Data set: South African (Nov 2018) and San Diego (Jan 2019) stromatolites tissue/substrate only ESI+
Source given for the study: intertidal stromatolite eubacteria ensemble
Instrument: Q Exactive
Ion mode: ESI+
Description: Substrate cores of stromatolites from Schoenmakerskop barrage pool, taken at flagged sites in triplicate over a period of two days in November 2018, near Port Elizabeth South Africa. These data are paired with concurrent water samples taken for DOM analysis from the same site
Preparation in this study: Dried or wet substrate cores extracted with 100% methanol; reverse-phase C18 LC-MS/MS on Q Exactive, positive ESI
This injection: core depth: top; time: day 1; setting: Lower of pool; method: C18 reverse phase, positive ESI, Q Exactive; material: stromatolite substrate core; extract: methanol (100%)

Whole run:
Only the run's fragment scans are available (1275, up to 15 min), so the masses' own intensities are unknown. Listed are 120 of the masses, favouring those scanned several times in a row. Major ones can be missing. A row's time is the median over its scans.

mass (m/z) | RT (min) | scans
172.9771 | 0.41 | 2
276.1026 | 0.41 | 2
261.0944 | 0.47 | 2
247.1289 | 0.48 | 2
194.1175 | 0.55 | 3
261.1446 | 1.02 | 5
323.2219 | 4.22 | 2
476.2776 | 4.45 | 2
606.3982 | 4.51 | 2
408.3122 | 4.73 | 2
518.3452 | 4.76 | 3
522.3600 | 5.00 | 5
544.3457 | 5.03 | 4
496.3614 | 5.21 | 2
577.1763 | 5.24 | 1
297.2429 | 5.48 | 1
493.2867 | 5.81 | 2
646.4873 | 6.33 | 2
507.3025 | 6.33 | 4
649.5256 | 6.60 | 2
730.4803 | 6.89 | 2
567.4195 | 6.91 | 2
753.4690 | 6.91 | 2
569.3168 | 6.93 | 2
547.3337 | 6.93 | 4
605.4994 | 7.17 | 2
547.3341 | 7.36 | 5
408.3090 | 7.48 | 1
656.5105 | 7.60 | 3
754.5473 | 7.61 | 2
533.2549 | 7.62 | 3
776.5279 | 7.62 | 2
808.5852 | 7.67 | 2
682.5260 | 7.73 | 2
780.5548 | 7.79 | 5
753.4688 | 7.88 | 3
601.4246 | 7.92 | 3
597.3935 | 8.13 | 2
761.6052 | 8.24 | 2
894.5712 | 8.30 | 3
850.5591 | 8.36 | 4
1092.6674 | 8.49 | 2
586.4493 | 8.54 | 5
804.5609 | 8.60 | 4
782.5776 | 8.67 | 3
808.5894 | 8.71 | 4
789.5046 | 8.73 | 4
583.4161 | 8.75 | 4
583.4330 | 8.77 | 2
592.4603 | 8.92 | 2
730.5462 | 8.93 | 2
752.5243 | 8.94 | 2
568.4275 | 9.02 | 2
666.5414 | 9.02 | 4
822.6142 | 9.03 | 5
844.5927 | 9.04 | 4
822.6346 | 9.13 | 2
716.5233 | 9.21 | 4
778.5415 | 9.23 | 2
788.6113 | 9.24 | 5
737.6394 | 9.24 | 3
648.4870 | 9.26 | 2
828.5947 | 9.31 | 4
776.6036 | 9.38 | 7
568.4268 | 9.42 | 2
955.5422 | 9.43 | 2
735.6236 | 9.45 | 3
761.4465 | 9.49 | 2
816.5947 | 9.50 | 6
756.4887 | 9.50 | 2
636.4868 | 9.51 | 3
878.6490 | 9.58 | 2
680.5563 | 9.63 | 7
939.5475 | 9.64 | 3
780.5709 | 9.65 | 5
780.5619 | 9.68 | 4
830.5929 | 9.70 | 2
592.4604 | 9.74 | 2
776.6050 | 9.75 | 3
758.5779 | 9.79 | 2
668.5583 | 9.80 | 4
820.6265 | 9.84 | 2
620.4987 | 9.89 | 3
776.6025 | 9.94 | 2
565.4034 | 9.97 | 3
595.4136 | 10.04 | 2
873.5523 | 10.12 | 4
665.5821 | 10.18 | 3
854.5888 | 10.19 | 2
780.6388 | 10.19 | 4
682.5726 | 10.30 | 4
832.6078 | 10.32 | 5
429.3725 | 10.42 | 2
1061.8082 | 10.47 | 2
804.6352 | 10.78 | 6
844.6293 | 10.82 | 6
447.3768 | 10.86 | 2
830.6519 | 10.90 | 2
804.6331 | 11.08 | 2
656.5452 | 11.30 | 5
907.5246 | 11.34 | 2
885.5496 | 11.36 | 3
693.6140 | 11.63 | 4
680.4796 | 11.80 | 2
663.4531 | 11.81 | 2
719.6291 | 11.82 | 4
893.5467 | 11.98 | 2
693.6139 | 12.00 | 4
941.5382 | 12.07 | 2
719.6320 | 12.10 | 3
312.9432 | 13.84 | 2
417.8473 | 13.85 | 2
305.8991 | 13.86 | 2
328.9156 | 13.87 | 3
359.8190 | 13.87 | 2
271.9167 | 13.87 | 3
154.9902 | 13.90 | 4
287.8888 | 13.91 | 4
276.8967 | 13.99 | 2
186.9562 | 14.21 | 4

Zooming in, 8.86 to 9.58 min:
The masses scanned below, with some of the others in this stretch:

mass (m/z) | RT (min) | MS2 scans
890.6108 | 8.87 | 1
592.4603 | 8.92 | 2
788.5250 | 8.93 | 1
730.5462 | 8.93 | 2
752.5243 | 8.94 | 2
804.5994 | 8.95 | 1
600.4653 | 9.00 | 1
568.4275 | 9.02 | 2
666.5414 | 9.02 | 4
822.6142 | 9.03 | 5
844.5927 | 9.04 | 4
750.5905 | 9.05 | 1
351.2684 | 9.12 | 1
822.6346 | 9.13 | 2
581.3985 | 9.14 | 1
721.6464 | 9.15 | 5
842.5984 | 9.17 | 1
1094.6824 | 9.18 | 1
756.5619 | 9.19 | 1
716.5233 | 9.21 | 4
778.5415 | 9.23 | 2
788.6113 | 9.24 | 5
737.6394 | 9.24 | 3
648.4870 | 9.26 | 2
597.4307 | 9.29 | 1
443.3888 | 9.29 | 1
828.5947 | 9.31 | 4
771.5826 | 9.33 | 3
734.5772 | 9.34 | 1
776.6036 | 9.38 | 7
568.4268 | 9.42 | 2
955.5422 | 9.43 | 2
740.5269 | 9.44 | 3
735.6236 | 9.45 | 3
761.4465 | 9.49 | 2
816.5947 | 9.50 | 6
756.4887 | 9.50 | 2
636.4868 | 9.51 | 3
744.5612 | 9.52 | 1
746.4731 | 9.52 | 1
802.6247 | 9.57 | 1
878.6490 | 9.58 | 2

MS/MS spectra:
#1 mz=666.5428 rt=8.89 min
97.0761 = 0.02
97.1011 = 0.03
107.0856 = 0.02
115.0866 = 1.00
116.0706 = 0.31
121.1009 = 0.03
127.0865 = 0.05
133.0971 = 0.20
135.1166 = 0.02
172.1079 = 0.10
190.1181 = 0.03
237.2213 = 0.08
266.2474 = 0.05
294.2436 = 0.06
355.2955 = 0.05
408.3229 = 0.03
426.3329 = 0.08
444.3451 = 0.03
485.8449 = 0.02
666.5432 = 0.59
Best ion formula, uncertain: C38H72N3O6+.
Peak formulas, by exact mass: 666.5432 precursor | 426.3329 C23H44N3O4+ | 355.2955 C20H39N2O3+ | 294.2436 C18H32NO2+ | 266.2474 C17H32NO+ | 237.2213 C16H29O+ | 172.1079 C7H14N3O2+ | 133.0971 C5H13N2O2+ | 127.0865 C6H11N2O+ | 116.0706 C5H10NO2+ | 115.0866 C5H11N2O+

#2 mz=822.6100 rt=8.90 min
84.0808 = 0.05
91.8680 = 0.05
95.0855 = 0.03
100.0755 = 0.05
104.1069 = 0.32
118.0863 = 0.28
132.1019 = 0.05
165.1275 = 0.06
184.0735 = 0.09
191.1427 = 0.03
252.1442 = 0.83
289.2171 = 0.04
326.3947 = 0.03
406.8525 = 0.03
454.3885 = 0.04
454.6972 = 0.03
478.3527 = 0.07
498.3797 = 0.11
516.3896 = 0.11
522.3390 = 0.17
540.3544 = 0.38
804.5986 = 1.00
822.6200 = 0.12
Neutral losses: H2O to 804.5986. Low-mass fragments fit 165.1275 C11H17O+, 118.0863 C5H12NO2+, 104.1069 C5H14NO+, 84.0808 C5H10N+.

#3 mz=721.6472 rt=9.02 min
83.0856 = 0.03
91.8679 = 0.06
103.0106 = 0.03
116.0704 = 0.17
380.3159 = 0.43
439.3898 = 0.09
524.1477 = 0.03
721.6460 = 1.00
Low-mass fragments fit 116.0704 C5H10NO2+, 83.0856 C6H11+. Tentative formulas, best first: C44H85N2O5+ 0.13.

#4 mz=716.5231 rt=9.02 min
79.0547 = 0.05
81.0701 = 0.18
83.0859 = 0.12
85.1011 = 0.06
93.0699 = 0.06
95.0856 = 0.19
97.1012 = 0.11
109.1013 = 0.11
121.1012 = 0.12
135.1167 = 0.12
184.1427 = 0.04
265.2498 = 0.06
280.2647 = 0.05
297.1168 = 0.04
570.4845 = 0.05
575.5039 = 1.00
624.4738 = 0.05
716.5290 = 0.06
PE 34:2, C39H74NO8P, [M+H]+; phosphatidylethanolamine by its class-specific fragments.
Peak formulas, by exact mass: 716.5290 precursor | 624.4738 C36H67NO5P+ | 575.5039 C37H67O4+ | 280.2647 C18H34NO+ | 135.1167 C10H15+ | 121.1012 C9H13+ | 109.1013 C8H13+ | 97.1012 C7H13+ | 95.0856 C7H11+ | 93.0699 C7H9+ | 85.1011 C6H13+ | 83.0859 C6H11+ | 81.0701 C6H9+ | 79.0547 C6H7+

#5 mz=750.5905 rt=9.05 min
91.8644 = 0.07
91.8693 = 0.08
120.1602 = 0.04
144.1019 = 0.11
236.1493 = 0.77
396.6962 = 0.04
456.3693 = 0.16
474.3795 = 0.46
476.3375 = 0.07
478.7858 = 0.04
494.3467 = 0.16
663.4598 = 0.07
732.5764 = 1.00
Best ion formula, uncertain: C44H80NO8+.
Peak formulas, by exact mass: 732.5764 C44H78NO7+ | 494.3467 C28H48NO6+ | 476.3375 C28H46NO5+ | 474.3795 C26H52NO6+ | 456.3693 C26H50NO5+ | 236.1493 C10H22NO5+ | 144.1019 C7H14NO2+

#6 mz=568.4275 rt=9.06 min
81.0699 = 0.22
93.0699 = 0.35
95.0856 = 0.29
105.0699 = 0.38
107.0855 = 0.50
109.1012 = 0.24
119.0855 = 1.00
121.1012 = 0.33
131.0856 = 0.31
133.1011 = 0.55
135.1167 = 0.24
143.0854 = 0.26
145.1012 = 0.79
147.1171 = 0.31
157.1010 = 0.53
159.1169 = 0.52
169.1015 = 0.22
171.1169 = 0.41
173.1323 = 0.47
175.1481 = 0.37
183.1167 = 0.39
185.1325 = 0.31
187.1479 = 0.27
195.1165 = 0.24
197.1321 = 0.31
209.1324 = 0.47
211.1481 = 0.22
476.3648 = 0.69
Low-mass fragments fit 173.1323 C13H17+, 171.1169 C13H15+, 169.1015 C13H13+, 159.1169 C12H15+, 157.1010 C12H13+, 147.1171 C11H15+, 145.1012 C11H13+, 143.0854 C11H11+, 135.1167 C10H15+, 133.1011 C10H13+, 131.0856 C10H11+, 121.1012 C9H13+, 119.0855 C9H11+, 109.1012 C8H13+, 107.0855 C8H11+, 105.0699 C8H9+, 95.0856 C7H11+, 93.0699 C7H9+, 81.0699 C6H9+. Tentative formulas, best first: C36H59NO2P+ 0.14.

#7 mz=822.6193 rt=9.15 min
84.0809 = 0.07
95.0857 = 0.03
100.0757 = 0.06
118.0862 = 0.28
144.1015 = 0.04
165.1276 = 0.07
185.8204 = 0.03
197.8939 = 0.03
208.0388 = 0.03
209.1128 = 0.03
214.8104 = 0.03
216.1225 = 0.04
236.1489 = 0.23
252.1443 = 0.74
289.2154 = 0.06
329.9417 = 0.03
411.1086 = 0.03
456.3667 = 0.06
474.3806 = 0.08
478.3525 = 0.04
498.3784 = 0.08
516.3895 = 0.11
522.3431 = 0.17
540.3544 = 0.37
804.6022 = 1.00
DGTS 41:8, C51H83NO7, [M+H]+; DGTS or DGTA betaine lipid by its class-specific fragments.
Peak formulas, by exact mass: 522.3431 C29H48NO7+ | 516.3895 C28H54NO7+ | 498.3784 C28H52NO6+ | 474.3806 C26H52NO6+ | 456.3667 C26H50NO5+ | 289.2154 C19H29O2+ | 252.1443 C10H22NO6+ | 236.1489 C10H22NO5+ | 165.1276 C11H17O+ | 144.1015 C7H14NO2+ | 118.0862 C5H12NO2+ | 100.0757 C5H10NO+ | 84.0809 C5H10N+

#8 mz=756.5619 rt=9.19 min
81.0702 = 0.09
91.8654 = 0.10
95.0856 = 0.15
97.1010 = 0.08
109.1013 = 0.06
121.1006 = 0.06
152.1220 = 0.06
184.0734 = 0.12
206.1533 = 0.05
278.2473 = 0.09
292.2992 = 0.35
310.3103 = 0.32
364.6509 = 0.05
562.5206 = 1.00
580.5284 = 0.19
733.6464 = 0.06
Tentatively CCCCC=CCCCCCCCCC(O)C(=O)NC(COC1OC(C(=O)O)C(O)C(O)C1O)C(O)CCCCCCCCCC=CCCCCCC or a related isomer (C42H77NO10, [M+H]+). Class: Sphingolipids.
Candidates for C42H77NO10 [M+H]+, with the chance of each: CCCCC=CCCCCCCCCC(O)C(=O)NC(COC1OC(C(=O)O)C(O)C(O)C1O)C(O)CCCCCCCCCC=CCCCCCC, p=0.20 | other, p=0.80
Peak formulas, by exact mass: 580.5284 C36H70NO4+ | 562.5206 C36H68NO3+ | 310.3103 C20H40NO+ | 292.2992 C20H38N+ | 278.2473 C18H32NO+ | 206.1533 C13H20NO+ | 121.1006 C9H13+ | 109.1013 C8H13+ | 97.1010 C7H13+ | 95.0856 C7H11+ | 81.0702 C6H9+

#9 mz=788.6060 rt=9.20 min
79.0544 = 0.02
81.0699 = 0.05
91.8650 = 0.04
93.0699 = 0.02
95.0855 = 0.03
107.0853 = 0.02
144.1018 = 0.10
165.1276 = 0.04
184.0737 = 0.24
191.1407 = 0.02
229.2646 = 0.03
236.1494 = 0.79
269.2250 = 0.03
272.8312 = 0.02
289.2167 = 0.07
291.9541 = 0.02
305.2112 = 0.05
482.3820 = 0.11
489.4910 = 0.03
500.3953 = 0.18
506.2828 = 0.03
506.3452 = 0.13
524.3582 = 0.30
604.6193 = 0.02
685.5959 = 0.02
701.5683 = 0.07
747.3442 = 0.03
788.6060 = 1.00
Best ion formula, uncertain: C44H85NO8P+. What was isolated is the M+2 isotope of that ion.

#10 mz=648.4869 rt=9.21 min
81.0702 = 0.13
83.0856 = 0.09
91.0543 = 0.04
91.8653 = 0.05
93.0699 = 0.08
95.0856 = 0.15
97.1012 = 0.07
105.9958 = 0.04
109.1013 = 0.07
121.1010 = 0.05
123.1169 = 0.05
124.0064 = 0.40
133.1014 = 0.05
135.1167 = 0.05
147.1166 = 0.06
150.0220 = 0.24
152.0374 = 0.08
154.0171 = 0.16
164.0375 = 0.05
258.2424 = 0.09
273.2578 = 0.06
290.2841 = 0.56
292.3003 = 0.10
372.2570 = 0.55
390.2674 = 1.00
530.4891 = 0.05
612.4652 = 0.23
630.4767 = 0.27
C35H70NO7S+; most likely C35H69NO7S as [M+H]+. No structure assigned.
Peak formulas, by exact mass: 630.4767 C35H68NO6S+ | 612.4652 C35H66NO5S+ | 390.2674 C20H40NO4S+ | 372.2570 C20H38NO3S+ | 292.3003 C20H38N+ | 290.2841 C20H36N+ | 273.2578 C20H33+ | 258.2424 C15H32NO2+ | 164.0375 C5H10NO3S+ | 154.0171 C3H8NO4S+ | 152.0374 C4H10NO3S+ | 150.0220 C4H8NO3S+ | 147.1166 C11H15+ | 135.1167 C10H15+ | 133.1014 C10H13+ | 124.0064 C2H6NO3S+ | 123.1169 C9H15+ | 121.1010 C9H13+ | 109.1013 C8H13+ | 105.9958 C2H4NO2S+ | 97.1012 C7H13+ | 95.0856 C7H11+ | 93.0699 C7H9+ | 91.0543 C7H7+ | 83.0856 C6H11+ | 81.0702 C6H9+

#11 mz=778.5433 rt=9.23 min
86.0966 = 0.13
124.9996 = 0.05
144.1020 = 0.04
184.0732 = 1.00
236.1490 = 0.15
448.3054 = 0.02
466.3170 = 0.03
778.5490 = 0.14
Comes out with scan 8, and together they fit one molecule, C42H77NO10, as [M+H]+ there and [M+Na]+ here. Without that clue: C44H77NO8P+; most likely C44H76NO8P as [M+H]+. No structure assigned. Class: Glycerophospholipids.
Peak formulas, by exact mass: 236.1490 C10H22NO5+ | 184.0732 C5H15NO4P+ | 124.9996 C2H6O4P+ | 86.0966 C5H12N+

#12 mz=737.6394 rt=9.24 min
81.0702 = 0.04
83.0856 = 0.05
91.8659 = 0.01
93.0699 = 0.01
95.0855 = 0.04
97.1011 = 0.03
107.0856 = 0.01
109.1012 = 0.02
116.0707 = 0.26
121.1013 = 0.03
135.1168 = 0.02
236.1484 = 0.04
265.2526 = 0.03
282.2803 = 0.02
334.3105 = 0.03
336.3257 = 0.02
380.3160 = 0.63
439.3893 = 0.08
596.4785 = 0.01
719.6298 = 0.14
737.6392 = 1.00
Neutral losses: H2O to 719.6298. Tentative formulas, best first: C44H85N2O6+ 0.83. If right, neutral C44H84N2O6, [M+H]+. Under C44H85N2O6+: peaks explained: 719.6298 C44H83N2O5+, 439.3893 C26H51N2O3+, 380.3160 C23H42NO3+, 334.3105 C22H40NO+, 265.2526 C18H33O+, 236.1484 C10H22NO5+, 121.1013 C9H13+, 116.0707 C5H10NO2+, 97.1011 C7H13+, 95.0855 C7H11+, 83.0856 C6H11+, 81.0702 C6H9+.

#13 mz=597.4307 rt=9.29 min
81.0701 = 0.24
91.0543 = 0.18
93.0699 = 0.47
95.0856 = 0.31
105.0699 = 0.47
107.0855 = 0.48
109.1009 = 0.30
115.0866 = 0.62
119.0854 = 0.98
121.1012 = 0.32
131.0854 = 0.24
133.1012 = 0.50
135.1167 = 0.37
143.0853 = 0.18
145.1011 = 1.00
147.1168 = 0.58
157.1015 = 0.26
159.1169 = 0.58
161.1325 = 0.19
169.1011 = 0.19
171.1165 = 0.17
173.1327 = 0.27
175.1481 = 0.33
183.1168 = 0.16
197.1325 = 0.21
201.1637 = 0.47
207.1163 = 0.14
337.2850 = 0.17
Best ion formula, uncertain: C41H57O3+.
Peak formulas, by exact mass: 207.1163 C16H15+ | 201.1637 C15H21+ | 197.1325 C15H17+ | 183.1168 C14H15+ | 175.1481 C13H19+ | 173.1327 C13H17+ | 171.1165 C13H15+ | 169.1011 C13H13+ | 161.1325 C12H17+ | 159.1169 C12H15+ | 157.1015 C12H13+ | 147.1168 C11H15+ | 145.1011 C11H13+ | 143.0853 C11H11+ | 135.1167 C10H15+ | 133.1012 C10H13+ | 131.0854 C10H11+ | 121.1012 C9H13+ | 119.0854 C9H11+ | 109.1009 C8H13+ | 107.0855 C8H11+ | 105.0699 C8H9+ | 95.0856 C7H11+ | 93.0699 C7H9+ | 91.0543 C7H7+ | 81.0701 C6H9+

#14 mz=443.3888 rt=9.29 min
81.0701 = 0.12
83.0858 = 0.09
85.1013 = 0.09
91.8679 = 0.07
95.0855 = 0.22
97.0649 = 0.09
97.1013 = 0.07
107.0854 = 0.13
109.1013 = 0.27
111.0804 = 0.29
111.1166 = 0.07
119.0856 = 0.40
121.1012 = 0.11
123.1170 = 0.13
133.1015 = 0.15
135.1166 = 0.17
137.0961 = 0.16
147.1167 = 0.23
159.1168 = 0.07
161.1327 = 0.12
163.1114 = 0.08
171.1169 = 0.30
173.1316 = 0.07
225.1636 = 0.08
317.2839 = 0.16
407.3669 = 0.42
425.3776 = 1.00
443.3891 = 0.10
C30H51O2+; most likely C30H50O2 as [M+H]+. No structure assigned. Class: Steroids and steroid derivatives.
Peak formulas, by exact mass: 443.3891 precursor | 425.3776 C30H49O+ | 407.3669 C30H47+ | 317.2839 C22H37O+ | 225.1636 C17H21+ | 173.1316 C13H17+ | 171.1169 C13H15+ | 163.1114 C11H15O+ | 161.1327 C12H17+ | 159.1168 C12H15+ | 147.1167 C11H15+ | 137.0961 C9H13O+ | 135.1166 C10H15+ | 133.1015 C10H13+ | 123.1170 C9H15+ | 121.1012 C9H13+ | 119.0856 C9H11+ | 111.1166 C8H15+ | 111.0804 C7H11O+ | 109.1013 C8H13+ | 107.0854 C8H11+ | 97.1013 C7H13+ | 97.0649 C6H9O+ | 95.0855 C7H11+ | 85.1013 C6H13+ | 83.0858 C6H11+ | 81.0701 C6H9+

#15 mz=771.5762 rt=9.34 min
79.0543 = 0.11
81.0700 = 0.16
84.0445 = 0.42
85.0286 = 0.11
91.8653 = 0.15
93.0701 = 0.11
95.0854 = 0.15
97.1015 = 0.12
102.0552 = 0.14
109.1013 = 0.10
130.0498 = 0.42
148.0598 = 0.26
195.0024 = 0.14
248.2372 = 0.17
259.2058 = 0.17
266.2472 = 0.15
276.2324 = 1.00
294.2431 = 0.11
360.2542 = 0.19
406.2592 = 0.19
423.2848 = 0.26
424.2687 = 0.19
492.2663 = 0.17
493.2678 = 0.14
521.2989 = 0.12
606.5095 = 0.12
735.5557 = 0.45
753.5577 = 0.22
C42H79N2O10+; most likely C42H78N2O10 as [M+H]+. No structure assigned.
Peak formulas, by exact mass: 735.5557 C42H75N2O8+ | 606.5095 C37H68NO5+ | 492.2663 C22H40N2O10+• | 424.2687 C23H38NO6+ | 423.2848 C23H39N2O5+ | 406.2592 C23H36NO5+ | 360.2542 C22H34NO3+ | 294.2431 C18H32NO2+ | 276.2324 C18H30NO+ | 266.2472 C17H32NO+ | 259.2058 C18H27O+ | 248.2372 C17H30N+ | 148.0598 C5H10NO4+ | 130.0498 C5H8NO3+ | 109.1013 C8H13+ | 102.0552 C4H8NO2+ | 97.1015 C7H13+ | 95.0854 C7H11+ | 93.0701 C7H9+ | 85.0286 C4H5O2+ | 84.0445 C4H6NO+ | 81.0700 C6H9+ | 79.0543 C6H7+

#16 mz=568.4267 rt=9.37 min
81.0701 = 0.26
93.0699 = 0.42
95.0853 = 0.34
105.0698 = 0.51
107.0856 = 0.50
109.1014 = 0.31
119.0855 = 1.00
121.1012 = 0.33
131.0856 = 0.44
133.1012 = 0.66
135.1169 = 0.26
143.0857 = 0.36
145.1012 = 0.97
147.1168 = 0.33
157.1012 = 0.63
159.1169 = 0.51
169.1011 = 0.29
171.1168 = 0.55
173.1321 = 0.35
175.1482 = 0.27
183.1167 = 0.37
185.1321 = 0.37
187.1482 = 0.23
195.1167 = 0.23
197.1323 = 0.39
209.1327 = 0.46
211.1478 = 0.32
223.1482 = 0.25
Low-mass fragments fit 173.1321 C13H17+, 171.1168 C13H15+, 169.1011 C13H13+, 159.1169 C12H15+, 157.1012 C12H13+, 147.1168 C11H15+, 145.1012 C11H13+, 143.0857 C11H11+, 135.1169 C10H15+, 133.1012 C10H13+, 131.0856 C10H11+, 121.1012 C9H13+, 119.0855 C9H11+, 109.1014 C8H13+, 107.0856 C8H11+, 105.0698 C8H9+, 95.0853 C7H11+, 93.0699 C7H9+, 81.0701 C6H9+. Tentative formulas, best first: C38H54N3O+ 0.14.

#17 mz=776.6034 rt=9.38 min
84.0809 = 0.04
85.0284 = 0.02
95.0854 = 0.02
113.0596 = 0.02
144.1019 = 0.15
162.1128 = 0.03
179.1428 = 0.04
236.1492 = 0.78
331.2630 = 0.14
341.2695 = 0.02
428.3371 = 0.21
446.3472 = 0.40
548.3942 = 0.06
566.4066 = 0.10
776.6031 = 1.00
Low-mass fragments fit 144.1019 C7H14NO2+, 84.0809 C5H10N+.

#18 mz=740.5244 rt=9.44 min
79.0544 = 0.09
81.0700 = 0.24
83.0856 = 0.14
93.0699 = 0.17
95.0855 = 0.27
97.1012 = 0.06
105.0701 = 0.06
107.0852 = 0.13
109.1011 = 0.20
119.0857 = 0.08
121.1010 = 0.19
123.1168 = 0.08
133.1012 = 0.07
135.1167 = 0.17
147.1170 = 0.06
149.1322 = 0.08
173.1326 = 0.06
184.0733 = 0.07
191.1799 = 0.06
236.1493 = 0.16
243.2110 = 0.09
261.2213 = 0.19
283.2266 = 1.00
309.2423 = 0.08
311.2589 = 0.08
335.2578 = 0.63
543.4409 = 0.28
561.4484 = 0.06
Low-mass fragments fit 173.1326 C13H17+, 149.1322 C11H17+, 147.1170 C11H15+, 135.1167 C10H15+, 133.1012 C10H13+, 123.1168 C9H15+, 121.1010 C9H13+, 119.0857 C9H11+, 109.1011 C8H13+, 107.0852 C8H11+, 105.0701 C8H9+, 97.1012 C7H13+, 95.0855 C7H11+, 93.0699 C7H9+, 83.0856 C6H11+, 81.0700 C6H9+, 79.0544 C6H7+. Tentative formulas, best first: C41H75NO8P+ 0.41.

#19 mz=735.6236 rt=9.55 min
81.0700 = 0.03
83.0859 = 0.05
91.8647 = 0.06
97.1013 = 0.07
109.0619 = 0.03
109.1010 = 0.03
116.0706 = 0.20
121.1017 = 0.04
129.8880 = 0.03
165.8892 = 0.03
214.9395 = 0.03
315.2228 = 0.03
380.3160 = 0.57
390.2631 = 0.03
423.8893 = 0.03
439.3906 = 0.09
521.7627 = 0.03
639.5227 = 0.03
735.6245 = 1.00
Low-mass fragments fit 121.1017 C9H13+, 116.0706 C5H10NO2+, 109.1010 C8H13+, 97.1013 C7H13+, 83.0859 C6H11+, 81.0700 C6H9+. Tentative formulas, best first: C44H83N2O6+ 0.19.

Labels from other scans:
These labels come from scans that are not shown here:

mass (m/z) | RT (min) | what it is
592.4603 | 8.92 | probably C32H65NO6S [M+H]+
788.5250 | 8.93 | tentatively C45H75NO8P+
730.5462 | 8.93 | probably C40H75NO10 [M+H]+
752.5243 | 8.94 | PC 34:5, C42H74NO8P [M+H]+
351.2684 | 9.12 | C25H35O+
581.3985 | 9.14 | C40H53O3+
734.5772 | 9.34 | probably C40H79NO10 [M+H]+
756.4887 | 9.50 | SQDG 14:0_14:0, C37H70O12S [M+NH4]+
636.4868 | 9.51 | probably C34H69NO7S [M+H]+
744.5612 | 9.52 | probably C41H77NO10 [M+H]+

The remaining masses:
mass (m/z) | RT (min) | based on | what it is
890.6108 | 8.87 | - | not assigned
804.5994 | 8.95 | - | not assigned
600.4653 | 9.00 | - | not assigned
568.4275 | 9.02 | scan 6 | not assigned
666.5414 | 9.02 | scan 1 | tentatively C38H72N3O6+
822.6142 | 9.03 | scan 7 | DGTS 41:8, C51H83NO7 [M+H]+
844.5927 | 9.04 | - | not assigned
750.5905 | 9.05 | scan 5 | tentatively C44H80NO8+
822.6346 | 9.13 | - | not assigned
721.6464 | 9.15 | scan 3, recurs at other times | not assigned (perhaps background, or a peak's tail)
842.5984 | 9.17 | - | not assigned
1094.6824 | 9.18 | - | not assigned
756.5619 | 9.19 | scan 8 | tentatively CCCCC=CCCCCCCCCC(O)C(=O)NC(COC1OC(C(=O)O)C(O)C(O)C1O)C(O)CCCCCCCCCC=CCCCCCC or an isomer, C42H77NO10 [M+H]+
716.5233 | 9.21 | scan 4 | PE 34:2, C39H74NO8P [M+H]+
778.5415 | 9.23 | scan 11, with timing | probably C44H76NO8P [M+H]+, though it may just be [M+Na]+ of the molecule that gives 756.5619 (C42H77NO10)
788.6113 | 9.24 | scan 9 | perhaps an isotope peak of C44H85NO8P+
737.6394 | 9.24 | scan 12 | not assigned
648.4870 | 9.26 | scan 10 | probably C35H69NO7S [M+H]+
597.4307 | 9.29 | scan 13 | tentatively C41H57O3+
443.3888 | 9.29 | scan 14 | probably C30H50O2 [M+H]+
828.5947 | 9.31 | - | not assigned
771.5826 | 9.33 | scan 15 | probably C42H78N2O10 [M+H]+
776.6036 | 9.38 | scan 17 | not assigned
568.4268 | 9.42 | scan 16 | not assigned
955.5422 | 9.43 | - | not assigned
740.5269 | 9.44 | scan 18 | not assigned
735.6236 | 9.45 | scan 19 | not assigned
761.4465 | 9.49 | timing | probably [M+Na]+ of the molecule that gives 756.4887 (SQDG 14:0_14:0)
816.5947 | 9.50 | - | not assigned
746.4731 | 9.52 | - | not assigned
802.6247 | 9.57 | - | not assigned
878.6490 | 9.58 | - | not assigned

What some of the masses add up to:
- At 9.50 min, 2 masses probably come from one molecule, SQDG 14:0_14:0 (C37H70O12S): 756.4887 [M+NH4]+ and 761.4465 [M+Na]+.